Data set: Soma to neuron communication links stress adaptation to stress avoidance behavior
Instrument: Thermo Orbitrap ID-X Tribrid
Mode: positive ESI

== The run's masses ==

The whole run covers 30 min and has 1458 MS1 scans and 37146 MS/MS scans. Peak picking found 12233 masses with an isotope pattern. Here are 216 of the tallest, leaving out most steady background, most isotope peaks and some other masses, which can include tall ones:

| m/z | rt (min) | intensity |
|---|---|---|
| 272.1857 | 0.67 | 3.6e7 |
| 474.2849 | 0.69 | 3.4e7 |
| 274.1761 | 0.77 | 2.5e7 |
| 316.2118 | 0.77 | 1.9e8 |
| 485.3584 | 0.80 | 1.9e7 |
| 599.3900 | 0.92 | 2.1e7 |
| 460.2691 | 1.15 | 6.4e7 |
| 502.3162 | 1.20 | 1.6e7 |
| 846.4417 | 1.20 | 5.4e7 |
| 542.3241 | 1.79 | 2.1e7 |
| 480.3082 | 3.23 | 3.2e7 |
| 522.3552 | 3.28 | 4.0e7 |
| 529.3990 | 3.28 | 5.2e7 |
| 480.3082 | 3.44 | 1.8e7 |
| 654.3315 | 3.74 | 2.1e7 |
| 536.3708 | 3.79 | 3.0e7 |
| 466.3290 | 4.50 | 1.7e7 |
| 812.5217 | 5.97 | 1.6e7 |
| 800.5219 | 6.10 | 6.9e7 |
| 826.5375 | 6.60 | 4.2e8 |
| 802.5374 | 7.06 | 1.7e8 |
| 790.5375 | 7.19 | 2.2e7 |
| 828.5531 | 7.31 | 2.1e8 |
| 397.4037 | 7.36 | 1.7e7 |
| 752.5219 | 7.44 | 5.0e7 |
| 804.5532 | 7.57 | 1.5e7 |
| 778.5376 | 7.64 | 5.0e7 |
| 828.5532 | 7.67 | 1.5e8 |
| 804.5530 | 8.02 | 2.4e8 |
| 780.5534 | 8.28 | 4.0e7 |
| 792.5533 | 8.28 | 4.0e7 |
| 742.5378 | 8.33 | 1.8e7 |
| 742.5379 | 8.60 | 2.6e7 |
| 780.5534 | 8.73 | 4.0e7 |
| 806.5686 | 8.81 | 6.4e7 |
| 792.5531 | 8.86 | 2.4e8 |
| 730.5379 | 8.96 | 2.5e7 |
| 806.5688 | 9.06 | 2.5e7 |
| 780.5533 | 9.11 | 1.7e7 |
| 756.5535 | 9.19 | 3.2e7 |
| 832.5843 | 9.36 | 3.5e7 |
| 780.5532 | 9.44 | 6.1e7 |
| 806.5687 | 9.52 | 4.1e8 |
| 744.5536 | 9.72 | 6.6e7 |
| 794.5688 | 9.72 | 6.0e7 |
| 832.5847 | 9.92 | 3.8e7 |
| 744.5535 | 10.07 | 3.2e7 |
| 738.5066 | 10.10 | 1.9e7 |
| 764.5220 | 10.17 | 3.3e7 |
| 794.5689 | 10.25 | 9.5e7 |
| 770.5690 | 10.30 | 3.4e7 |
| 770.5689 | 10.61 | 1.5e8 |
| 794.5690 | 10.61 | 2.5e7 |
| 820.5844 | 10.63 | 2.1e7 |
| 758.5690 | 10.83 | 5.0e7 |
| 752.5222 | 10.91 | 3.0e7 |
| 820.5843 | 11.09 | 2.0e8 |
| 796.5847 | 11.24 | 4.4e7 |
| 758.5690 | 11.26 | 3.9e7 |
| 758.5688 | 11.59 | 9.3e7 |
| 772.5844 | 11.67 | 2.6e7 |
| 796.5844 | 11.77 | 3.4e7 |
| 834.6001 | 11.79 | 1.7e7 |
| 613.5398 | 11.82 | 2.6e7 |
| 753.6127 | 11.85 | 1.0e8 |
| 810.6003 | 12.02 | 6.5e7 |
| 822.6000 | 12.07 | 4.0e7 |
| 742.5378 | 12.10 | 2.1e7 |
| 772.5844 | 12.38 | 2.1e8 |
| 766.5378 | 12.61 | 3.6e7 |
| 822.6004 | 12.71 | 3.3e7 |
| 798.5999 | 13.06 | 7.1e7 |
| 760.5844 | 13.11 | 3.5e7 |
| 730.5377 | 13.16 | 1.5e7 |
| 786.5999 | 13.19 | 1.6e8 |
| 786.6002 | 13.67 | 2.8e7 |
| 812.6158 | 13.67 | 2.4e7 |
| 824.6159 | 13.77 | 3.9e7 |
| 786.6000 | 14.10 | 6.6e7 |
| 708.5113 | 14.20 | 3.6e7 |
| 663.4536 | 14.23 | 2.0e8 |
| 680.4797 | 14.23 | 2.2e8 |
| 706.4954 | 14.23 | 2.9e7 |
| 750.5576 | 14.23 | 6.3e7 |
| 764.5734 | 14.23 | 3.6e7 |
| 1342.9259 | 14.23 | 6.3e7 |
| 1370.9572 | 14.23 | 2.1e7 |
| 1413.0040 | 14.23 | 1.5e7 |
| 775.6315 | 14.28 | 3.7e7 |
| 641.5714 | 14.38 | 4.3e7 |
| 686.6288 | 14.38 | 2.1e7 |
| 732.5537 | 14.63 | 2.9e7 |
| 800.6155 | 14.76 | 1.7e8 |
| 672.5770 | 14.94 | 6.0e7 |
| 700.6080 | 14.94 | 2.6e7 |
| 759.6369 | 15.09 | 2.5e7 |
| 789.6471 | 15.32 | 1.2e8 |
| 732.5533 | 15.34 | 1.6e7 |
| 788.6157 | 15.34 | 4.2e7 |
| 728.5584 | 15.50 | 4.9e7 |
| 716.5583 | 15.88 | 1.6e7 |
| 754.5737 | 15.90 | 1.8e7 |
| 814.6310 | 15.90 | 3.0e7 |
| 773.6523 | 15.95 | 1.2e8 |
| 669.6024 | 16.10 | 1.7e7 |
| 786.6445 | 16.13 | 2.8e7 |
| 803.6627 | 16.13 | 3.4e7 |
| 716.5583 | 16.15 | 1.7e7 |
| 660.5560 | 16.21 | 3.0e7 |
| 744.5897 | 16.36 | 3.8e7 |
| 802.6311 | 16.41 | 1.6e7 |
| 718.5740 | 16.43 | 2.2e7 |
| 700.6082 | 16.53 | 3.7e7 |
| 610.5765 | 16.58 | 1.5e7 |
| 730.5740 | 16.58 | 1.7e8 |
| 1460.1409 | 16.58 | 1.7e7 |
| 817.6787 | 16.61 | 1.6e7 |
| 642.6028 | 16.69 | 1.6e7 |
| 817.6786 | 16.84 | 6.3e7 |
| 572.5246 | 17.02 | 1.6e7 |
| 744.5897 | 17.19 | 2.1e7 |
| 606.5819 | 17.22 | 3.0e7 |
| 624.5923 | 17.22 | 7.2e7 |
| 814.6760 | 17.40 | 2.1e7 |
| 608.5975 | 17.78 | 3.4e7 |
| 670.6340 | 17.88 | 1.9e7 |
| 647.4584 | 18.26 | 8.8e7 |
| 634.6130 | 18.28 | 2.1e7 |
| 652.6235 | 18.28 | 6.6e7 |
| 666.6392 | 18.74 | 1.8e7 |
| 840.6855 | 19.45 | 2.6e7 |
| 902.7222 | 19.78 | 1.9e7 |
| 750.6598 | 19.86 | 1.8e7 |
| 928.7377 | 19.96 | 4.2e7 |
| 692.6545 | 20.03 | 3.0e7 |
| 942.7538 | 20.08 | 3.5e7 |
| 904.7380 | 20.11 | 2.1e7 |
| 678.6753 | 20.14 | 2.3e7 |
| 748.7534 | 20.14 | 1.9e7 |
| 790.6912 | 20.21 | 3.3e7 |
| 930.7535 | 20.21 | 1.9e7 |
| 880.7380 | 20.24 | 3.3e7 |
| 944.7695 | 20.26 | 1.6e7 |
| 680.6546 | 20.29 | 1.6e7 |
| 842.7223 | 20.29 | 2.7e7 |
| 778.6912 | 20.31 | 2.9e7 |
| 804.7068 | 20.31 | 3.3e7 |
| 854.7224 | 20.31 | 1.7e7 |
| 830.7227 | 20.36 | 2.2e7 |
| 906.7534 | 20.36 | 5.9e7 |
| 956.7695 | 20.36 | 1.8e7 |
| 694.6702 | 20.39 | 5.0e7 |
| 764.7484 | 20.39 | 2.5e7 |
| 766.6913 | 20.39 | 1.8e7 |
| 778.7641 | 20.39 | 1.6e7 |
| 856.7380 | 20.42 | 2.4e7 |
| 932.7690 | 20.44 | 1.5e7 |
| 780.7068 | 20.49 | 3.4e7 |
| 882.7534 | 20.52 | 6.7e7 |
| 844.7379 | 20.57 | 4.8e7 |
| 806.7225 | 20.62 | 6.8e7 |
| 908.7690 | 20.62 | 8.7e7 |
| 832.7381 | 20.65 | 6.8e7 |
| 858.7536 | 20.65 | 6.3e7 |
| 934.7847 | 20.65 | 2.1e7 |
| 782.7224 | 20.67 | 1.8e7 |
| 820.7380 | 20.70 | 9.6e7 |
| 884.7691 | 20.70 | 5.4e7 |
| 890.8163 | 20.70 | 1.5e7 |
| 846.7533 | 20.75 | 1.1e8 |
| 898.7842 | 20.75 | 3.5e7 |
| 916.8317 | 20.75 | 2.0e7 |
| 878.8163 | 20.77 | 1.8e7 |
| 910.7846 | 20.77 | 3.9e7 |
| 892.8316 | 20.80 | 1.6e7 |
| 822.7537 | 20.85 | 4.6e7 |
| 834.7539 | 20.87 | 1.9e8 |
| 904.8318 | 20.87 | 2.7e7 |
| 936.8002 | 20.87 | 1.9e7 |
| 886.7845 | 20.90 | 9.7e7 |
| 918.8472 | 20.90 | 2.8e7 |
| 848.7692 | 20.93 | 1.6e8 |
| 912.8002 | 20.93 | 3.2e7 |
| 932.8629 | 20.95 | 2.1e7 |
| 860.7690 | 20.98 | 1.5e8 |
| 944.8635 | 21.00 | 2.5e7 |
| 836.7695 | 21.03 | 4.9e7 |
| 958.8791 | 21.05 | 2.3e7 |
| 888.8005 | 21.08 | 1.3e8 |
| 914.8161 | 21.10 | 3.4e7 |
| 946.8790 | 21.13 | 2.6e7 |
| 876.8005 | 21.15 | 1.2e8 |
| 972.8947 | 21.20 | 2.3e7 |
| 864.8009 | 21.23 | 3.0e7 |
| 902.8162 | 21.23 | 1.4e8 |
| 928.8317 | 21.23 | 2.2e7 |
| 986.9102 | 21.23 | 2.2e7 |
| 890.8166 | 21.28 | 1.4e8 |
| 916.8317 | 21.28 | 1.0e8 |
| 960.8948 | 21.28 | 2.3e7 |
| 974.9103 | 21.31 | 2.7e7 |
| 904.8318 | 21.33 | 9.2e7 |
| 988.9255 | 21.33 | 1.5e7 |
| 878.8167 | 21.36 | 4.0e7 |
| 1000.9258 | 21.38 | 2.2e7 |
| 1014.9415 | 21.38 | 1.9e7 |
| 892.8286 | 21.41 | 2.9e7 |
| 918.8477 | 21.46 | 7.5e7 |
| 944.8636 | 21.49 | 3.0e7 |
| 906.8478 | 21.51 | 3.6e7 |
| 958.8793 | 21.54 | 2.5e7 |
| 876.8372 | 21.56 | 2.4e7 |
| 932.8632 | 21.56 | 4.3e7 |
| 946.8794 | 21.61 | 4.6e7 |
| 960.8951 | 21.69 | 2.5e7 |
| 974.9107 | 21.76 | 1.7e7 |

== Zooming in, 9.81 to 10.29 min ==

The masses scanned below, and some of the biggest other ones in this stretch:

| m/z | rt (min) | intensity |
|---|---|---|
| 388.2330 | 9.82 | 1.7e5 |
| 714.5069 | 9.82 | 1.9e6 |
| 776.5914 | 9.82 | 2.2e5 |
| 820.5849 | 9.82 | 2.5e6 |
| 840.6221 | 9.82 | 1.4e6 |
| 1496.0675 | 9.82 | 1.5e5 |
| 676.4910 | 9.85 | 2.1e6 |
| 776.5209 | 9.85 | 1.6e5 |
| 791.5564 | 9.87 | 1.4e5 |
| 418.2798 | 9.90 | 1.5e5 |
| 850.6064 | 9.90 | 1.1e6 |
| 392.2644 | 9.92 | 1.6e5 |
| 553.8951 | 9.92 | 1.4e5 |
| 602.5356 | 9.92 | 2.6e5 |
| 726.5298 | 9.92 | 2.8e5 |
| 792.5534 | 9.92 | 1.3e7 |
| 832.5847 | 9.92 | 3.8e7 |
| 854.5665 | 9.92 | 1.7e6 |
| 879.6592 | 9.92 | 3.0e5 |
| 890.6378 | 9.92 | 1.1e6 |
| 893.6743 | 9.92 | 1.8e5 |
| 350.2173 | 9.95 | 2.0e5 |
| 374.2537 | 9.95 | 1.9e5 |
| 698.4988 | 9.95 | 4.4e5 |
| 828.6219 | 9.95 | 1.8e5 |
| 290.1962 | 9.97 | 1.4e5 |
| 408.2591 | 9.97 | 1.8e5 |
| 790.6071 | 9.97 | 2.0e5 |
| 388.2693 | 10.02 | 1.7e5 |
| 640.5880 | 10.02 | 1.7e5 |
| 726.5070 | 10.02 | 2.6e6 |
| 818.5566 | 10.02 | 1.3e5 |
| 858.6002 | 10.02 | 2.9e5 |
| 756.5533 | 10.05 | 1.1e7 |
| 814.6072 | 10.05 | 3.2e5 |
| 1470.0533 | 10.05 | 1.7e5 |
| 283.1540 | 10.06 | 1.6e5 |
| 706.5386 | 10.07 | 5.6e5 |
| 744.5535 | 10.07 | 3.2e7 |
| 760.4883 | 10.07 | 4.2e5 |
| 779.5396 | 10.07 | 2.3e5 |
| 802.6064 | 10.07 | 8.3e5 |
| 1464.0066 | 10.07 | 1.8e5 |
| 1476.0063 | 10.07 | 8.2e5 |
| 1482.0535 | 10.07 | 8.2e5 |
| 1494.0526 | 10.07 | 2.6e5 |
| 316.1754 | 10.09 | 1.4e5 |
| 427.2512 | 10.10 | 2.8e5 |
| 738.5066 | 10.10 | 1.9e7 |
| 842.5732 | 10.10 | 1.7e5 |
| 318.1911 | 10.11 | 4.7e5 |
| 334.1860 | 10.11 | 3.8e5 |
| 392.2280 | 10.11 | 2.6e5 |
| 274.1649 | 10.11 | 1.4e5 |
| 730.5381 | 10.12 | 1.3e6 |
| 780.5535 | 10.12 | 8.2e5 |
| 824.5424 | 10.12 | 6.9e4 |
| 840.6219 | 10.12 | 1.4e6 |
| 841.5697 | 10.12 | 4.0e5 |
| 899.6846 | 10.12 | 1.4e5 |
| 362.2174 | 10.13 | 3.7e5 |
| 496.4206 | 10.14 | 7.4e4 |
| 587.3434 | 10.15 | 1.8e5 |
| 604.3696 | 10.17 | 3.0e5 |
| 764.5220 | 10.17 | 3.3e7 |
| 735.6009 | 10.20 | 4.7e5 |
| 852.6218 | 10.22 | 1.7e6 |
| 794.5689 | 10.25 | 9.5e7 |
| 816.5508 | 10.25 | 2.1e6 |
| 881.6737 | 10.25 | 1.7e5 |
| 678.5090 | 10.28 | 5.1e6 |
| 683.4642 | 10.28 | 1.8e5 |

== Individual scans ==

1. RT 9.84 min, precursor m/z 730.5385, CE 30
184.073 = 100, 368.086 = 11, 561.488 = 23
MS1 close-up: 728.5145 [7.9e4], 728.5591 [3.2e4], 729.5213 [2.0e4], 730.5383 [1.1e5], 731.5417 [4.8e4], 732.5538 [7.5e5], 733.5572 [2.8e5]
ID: C40H77NO8P+; most likely C40H76NO8P as [M+H]+. No structure assigned. Confidence 0.75.
Annotated peaks: 184.073: C5H15NO4P+

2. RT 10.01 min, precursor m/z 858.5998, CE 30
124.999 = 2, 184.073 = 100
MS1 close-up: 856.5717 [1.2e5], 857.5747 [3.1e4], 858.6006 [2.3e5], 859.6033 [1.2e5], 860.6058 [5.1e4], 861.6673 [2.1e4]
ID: C50H85NO8P+; most likely C50H84NO8P as [M+H]+. No structure assigned. Confidence 0.97.
Annotated peaks: 184.073: C5H15NO4P+

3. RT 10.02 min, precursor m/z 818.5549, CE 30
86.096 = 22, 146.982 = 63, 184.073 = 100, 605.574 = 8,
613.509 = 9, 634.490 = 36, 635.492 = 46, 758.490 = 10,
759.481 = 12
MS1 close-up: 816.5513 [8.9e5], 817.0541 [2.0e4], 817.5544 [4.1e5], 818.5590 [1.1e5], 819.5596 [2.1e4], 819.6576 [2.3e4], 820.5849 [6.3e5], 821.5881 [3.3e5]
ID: Mass differences fit C3H9N to 759.481. Low-mass fragments fit 86.096 C5H12N+.

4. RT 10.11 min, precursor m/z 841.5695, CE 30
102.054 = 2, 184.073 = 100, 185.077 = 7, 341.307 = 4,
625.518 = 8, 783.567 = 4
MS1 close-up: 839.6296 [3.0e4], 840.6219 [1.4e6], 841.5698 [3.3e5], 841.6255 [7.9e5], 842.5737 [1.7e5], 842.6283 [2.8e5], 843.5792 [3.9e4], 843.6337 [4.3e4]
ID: Tentative composition C45H82N2O10P+. The spectrum may be mixed.
Annotated peaks: 184.073: C5H15NO4P+; 625.518: C41H69O4+

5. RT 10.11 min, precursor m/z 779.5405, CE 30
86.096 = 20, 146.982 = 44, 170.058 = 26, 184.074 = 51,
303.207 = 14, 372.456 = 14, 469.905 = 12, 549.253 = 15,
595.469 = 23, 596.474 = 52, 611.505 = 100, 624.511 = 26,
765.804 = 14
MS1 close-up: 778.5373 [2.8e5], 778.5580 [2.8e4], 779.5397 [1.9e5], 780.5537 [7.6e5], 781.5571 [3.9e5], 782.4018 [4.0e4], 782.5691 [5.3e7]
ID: Tentatively the lipid PC 36:6 (C44H76NO8P, [M+H]+). The selected precursor is its M+1 isotope peak. Confidence 0.64.

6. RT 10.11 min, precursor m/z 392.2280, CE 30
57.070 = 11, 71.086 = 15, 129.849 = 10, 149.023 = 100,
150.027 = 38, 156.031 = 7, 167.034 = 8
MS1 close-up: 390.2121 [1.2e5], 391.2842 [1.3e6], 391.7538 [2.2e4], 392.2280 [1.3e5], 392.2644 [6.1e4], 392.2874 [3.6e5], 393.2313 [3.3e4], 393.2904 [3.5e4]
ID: Tentative composition C18H34NO8+. This spectrum alone may not be enough to confirm it. Confidence 0.72. The spectrum may be mixed.
Annotated peaks: 57.070: C4H9+; 71.086: C5H11+; 149.023: C8H5O3+; 167.034: C8H7O4+

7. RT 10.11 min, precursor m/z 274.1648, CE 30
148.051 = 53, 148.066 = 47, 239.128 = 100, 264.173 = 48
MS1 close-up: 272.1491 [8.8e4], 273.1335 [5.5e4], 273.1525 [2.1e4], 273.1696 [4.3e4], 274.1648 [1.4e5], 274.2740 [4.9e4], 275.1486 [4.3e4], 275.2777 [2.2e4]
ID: Tentative composition C13H24NO5+. This scan alone may not settle the call. Confidence 0.89.
Annotated peaks: 148.051: C9H8O2+•; 239.128: C13H19O4+ (loss of H2O + NH3)

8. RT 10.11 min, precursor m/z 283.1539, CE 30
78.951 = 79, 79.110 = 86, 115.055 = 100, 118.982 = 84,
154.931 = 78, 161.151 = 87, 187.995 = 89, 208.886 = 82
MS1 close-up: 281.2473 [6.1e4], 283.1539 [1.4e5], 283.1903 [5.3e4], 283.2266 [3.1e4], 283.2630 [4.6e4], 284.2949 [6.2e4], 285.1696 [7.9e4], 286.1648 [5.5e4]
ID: Tentative composition C15H23O5+. This ion alone may not settle the call. Some main peaks are unassigned, so the spectrum may be mixed.

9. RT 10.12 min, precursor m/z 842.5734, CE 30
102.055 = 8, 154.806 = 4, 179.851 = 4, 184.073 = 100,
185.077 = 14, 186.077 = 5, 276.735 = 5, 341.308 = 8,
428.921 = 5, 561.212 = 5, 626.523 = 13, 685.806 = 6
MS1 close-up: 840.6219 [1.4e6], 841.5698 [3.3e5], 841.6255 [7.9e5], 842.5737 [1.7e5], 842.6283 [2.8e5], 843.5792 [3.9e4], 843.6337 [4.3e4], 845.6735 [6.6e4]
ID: Tentative composition C45H82N2O10P+. The spectrum may be mixed.

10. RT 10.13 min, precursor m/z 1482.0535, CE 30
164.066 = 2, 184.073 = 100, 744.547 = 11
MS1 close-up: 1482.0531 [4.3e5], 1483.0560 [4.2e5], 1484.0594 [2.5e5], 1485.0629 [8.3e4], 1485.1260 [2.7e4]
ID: Tentative composition C80H152N2NaO16P2+. This ion alone may not settle the call. Confidence 0.54.

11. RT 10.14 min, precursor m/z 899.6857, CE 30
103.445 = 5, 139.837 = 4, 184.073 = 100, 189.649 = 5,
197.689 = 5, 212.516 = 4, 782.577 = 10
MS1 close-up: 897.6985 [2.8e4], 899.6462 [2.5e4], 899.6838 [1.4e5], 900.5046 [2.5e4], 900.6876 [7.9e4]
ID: Likely the lipid PC 42:4;O (C50H92NO9P, [M+NH4]+). This scan alone may not settle the call. Confidence 0.81.
Annotated peaks: 184.073: C5H15NO4P+

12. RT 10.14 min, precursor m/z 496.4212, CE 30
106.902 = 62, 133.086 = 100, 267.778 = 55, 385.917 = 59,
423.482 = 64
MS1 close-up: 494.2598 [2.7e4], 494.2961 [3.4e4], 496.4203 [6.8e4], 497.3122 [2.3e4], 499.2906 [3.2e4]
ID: Tentative composition C26H58NO7+. This scan alone may not settle the call. Some main peaks are unassigned, so the spectrum may be mixed.

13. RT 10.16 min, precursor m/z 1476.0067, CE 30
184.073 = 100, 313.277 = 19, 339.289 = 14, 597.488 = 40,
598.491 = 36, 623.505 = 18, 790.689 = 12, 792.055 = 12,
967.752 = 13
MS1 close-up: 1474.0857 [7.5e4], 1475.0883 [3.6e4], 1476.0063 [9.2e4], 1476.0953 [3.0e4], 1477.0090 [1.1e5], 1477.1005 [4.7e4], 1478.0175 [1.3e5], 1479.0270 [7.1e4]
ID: Likely the lipid PE 36:5 (C41H72NO8P, [2M+H]+). This ion alone may not settle the call. Confidence 0.83.
Annotated peaks: 184.073: C5H15NO4P+; 339.289: C21H39O3+

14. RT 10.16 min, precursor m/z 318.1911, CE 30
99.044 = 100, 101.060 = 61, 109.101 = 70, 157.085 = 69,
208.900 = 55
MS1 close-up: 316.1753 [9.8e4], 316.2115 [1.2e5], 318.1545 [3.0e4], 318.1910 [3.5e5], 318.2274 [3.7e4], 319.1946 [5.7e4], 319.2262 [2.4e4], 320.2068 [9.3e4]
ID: Tentative composition C15H28NO6+. Confidence 0.64.
Annotated peaks: 99.044: C5H7O2+; 101.060: C5H9O2+; 109.101: C8H13+; 157.085: C8H13O3+

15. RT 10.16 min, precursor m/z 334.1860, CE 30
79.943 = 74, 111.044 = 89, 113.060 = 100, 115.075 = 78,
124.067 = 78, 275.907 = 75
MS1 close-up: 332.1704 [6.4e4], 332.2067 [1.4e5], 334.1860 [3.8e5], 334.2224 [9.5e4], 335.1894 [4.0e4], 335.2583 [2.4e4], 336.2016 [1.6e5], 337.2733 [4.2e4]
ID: The ion is C15H28NO7+. This scan alone may not settle the call. Confidence 0.93.
Annotated peaks: 111.044: C6H7O2+; 113.060: C6H9O2+; 115.075: C6H11O2+

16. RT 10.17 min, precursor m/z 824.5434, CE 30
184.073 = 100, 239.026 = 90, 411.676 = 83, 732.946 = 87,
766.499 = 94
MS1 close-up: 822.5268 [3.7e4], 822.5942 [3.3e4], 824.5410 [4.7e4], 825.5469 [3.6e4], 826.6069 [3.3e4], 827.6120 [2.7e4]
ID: Tentative composition C45H79NO10P+.

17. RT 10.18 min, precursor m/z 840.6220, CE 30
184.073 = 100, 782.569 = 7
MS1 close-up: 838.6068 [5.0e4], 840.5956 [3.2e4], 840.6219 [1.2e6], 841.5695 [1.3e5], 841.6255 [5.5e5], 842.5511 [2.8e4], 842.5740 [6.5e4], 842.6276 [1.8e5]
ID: Tentative composition C46H87N3O8P+. This ion alone may not settle the call. Confidence 0.52.
Annotated peaks: 184.073: C5H15NO4P+; 782.569: C44H81NO8P+ (loss of C2H6N2)

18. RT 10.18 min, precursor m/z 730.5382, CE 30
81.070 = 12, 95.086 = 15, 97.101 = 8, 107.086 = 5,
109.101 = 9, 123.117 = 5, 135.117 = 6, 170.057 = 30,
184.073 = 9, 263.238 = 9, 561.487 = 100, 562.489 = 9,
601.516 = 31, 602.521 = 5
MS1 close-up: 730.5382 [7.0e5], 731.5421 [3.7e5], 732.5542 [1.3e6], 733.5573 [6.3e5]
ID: C40H77NO8P+; most likely C40H76NO8P as [M+H]+. No structure assigned. Confidence 0.98. Likely class: Glycerophospholipids.
Annotated peaks: 81.070: C6H9+; 95.086: C7H11+; 97.101: C7H13+; 107.086: C8H11+; 109.101: C8H13+; 123.117: C9H15+; 135.117: C10H15+; 170.057: C4H13NO4P+; 184.073: C5H15NO4P+; 561.487: C36H65O4+; 601.516: C39H69O4+
Candidates for C40H76NO8P [M+H]+, with the chance of each: PE-NMe2(18:2(9Z,12Z)/15:0), CCCCCC=CCC=CCCCCCCCC(=O)OCC(COP(=O)(O)OCCN(C)C)OC(=O)CCCCCCCCCCCCCC 29%; PE-NMe2(15:0/18:2(9Z,12Z)), CCCCCC=CCC=CCCCCCCCC(=O)OC(COC(=O)CCCCCCCCCCCCCC)COP(=O)(O)OCCN(C)C 27%; none of these 44%

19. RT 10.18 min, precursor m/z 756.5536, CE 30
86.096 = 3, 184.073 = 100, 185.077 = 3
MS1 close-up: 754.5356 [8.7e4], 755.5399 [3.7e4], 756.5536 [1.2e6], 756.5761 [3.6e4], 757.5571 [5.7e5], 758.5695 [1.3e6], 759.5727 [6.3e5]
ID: C42H79NO8P+; most likely C42H78NO8P as [M+H]+. No structure assigned. Confidence 0.95.
Annotated peaks: 184.073: C5H15NO4P+

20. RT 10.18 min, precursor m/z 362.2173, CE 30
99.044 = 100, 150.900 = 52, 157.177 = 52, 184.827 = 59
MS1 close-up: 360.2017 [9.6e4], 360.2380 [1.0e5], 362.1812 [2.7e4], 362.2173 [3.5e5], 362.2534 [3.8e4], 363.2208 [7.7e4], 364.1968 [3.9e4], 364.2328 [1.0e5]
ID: Tentative composition C17H32NO7+. This scan alone may not settle the call. Some main peaks are unassigned, so the spectrum may be mixed.

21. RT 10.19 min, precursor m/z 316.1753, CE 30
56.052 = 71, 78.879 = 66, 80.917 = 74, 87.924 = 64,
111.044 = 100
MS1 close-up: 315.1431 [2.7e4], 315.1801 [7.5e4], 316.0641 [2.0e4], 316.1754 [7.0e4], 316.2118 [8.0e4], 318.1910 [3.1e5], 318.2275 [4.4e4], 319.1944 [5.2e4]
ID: The ion is C15H26NO6+. This scan alone may not settle the call. Some main peaks are unassigned, so the spectrum may be mixed. The spectrum may be mixed.

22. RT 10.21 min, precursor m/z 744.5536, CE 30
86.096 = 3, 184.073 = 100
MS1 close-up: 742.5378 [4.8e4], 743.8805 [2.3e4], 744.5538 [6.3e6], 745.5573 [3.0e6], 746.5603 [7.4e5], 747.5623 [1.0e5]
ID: C41H79NO8P+; most likely C41H78NO8P as [M+H]+. No structure assigned. Confidence 1.00. Likely class: Glycerophospholipids.
Annotated peaks: 184.073: C5H15NO4P+

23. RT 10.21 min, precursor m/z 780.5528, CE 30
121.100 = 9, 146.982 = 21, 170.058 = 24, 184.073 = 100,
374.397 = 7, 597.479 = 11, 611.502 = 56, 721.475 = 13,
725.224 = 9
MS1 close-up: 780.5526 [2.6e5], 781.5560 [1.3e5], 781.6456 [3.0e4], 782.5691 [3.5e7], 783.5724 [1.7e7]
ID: Tentative composition C42H80NNaO8P+. Confidence 0.87. Likely class: Glycerophospholipids. This ion alone may not settle the call.
Annotated peaks: 121.100: C9H13+; 146.982: C2H5NaO4P+; 721.475: C39H71NaO8P+ (loss of C3H9N)

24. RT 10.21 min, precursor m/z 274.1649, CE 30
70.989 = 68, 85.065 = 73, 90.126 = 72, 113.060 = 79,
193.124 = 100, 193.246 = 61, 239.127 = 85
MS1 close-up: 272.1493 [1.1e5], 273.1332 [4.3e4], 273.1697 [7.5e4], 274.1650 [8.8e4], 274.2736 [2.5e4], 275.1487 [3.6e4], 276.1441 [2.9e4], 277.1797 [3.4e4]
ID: The ion is C13H24NO5+. This scan alone may not settle the call.

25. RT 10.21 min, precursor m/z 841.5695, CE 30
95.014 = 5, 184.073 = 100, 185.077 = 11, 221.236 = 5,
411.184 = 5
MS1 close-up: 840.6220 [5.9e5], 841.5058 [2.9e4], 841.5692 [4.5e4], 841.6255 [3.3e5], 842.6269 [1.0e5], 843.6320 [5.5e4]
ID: Tentative composition C45H82N2O10P+. The spectrum may be mixed.
Annotated peaks: 184.073: C5H15NO4P+

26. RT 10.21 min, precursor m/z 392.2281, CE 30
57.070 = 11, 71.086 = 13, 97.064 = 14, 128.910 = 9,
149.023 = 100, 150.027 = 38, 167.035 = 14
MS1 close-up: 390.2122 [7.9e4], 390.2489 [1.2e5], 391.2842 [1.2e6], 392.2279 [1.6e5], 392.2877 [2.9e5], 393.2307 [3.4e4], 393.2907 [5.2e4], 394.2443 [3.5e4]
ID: Tentative composition C18H34NO8+. This spectrum alone may not be enough to confirm it. Confidence 0.68. The spectrum may be mixed.
Annotated peaks: 57.070: C4H9+; 71.086: C5H11+; 97.064: C6H9O+; 149.023: C8H5O3+

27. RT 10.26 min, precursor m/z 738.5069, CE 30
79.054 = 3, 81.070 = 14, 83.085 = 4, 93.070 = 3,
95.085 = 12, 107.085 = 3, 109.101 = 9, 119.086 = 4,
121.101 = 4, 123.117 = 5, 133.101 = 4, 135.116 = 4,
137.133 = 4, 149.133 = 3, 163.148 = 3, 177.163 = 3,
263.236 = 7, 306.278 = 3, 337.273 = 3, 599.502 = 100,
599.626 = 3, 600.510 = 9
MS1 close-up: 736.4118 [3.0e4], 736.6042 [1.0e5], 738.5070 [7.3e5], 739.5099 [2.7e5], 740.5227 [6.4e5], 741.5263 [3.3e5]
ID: Appears at about the same time as scan 13, and the two masses fit one molecule, C41H72NO8P, as [2M+H]+ there and [M+H]+ here. That would make the ion C41H73NO8P+.
Annotated peaks: 81.070: C6H9+; 83.085: C6H11+; 95.085: C7H11+; 109.101: C8H13+; 123.117: C9H15+; 137.133: C10H17+; 263.236: C18H31O+; 599.502: C39H67O4+

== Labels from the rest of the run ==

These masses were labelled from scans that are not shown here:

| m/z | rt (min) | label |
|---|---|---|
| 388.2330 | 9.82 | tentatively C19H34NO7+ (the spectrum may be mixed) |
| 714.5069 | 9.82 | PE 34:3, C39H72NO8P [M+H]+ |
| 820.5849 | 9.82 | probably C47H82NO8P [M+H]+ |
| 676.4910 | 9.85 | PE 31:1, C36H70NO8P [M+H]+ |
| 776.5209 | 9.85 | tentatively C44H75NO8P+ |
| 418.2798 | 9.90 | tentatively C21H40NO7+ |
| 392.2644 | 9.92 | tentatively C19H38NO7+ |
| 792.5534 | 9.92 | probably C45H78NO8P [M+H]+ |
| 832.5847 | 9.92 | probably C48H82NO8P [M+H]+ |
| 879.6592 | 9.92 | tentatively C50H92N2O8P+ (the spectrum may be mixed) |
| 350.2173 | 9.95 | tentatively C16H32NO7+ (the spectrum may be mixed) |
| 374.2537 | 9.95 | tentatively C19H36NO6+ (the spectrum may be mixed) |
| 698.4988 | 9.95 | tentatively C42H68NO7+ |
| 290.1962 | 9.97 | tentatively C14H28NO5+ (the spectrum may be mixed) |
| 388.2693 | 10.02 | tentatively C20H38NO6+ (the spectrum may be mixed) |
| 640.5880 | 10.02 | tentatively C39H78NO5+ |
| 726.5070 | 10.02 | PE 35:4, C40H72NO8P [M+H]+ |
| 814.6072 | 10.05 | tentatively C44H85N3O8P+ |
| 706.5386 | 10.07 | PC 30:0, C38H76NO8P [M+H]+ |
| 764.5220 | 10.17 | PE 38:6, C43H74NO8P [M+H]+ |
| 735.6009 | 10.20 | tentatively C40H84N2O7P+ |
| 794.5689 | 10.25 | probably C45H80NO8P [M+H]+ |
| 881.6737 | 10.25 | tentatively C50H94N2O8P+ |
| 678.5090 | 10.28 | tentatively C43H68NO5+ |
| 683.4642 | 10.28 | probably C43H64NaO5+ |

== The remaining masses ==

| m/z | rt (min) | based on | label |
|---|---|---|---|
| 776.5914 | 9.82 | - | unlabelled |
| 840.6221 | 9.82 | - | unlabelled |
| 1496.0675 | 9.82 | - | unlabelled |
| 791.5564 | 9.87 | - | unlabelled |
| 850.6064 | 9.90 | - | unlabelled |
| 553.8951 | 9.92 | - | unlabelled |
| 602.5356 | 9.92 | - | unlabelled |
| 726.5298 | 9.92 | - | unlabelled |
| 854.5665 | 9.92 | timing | probably [M+Na]+ of the molecule that gives 832.5847 (C48H82NO8P) |
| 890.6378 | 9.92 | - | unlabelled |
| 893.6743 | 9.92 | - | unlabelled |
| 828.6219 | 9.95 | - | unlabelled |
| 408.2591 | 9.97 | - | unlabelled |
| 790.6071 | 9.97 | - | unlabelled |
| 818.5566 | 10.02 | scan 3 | unlabelled |
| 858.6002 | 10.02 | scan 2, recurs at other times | probably C50H84NO8P [M+H]+ (perhaps background, or a peak's tail) |
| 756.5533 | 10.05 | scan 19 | probably C42H78NO8P [M+H]+ |
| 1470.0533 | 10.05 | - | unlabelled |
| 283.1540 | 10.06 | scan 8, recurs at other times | tentatively C15H23O5+ (the spectrum may be mixed) (perhaps background, or a peak's tail) |
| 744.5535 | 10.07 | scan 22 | probably C41H78NO8P [M+H]+ |
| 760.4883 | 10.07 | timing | probably [M+Na]+ of the molecule that gives 1476.0063 (likely PE 36:5) |
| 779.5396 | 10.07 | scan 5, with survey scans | probably an isotope peak of 778.5366 |
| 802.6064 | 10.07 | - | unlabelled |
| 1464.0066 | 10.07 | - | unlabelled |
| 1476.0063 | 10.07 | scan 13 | likely PE 36:5, C41H72NO8P [2M+H]+ |
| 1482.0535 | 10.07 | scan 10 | tentatively C80H152N2NaO16P2+ |
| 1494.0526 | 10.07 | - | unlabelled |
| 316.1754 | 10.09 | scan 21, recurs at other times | probably C15H26NO6+ (the spectrum may be mixed) (perhaps background, or a peak's tail) |
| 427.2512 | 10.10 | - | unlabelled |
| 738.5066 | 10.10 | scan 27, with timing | probably [M+H]+ of the molecule that gives 1476.0063 (likely PE 36:5) |
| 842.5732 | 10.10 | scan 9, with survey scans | probably an isotope peak of 841.5697 |
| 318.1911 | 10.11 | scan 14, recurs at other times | tentatively C15H28NO6+ (perhaps background, or a peak's tail) |
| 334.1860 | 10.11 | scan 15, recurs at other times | probably C15H28NO7+ (perhaps background, or a peak's tail) |
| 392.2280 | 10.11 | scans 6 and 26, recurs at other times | tentatively C18H34NO8+ (the spectrum may be mixed) (perhaps background, or a peak's tail) |
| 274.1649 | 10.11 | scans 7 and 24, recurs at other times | tentatively C13H24NO5+ (perhaps background, or a peak's tail) |
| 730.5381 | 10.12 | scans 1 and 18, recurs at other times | probably C40H76NO8P [M+H]+ (perhaps background, or a peak's tail) |
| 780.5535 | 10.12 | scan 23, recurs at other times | tentatively C42H80NNaO8P+ (perhaps background, or a peak's tail) |
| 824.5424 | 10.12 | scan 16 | tentatively C45H79NO10P+ |
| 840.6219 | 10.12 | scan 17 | tentatively C46H87N3O8P+ |
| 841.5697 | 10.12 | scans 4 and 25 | tentatively C45H82N2O10P+ (the spectrum may be mixed) |
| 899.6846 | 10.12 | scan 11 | likely PC 42:4;O, C50H92NO9P [M+NH4]+ |
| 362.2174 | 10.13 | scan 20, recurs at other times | tentatively C17H32NO7+ (the spectrum may be mixed) (perhaps background, or a peak's tail) |
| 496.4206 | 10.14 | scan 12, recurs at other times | tentatively C26H58NO7+ (the spectrum may be mixed) (perhaps background, or a peak's tail) |
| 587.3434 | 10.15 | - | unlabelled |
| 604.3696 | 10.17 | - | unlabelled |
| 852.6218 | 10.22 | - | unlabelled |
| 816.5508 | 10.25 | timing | probably [M+Na]+ of the molecule that gives 794.5689 (C45H80NO8P) |

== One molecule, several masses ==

- At 9.92 min, 2 masses probably come from one molecule, C48H82NO8P: 832.5847 [M+H]+ and 854.5665 [M+Na]+.
- At 10.07 min, 3 masses probably come from one molecule, likely PE 36:5 (C41H72NO8P): 1476.0063 [2M+H]+, 738.5066 [M+H]+ and 760.4883 [M+Na]+.
- At 10.25 min, 2 masses probably come from one molecule, C45H80NO8P: 794.5689 [M+H]+ and 816.5508 [M+Na]+.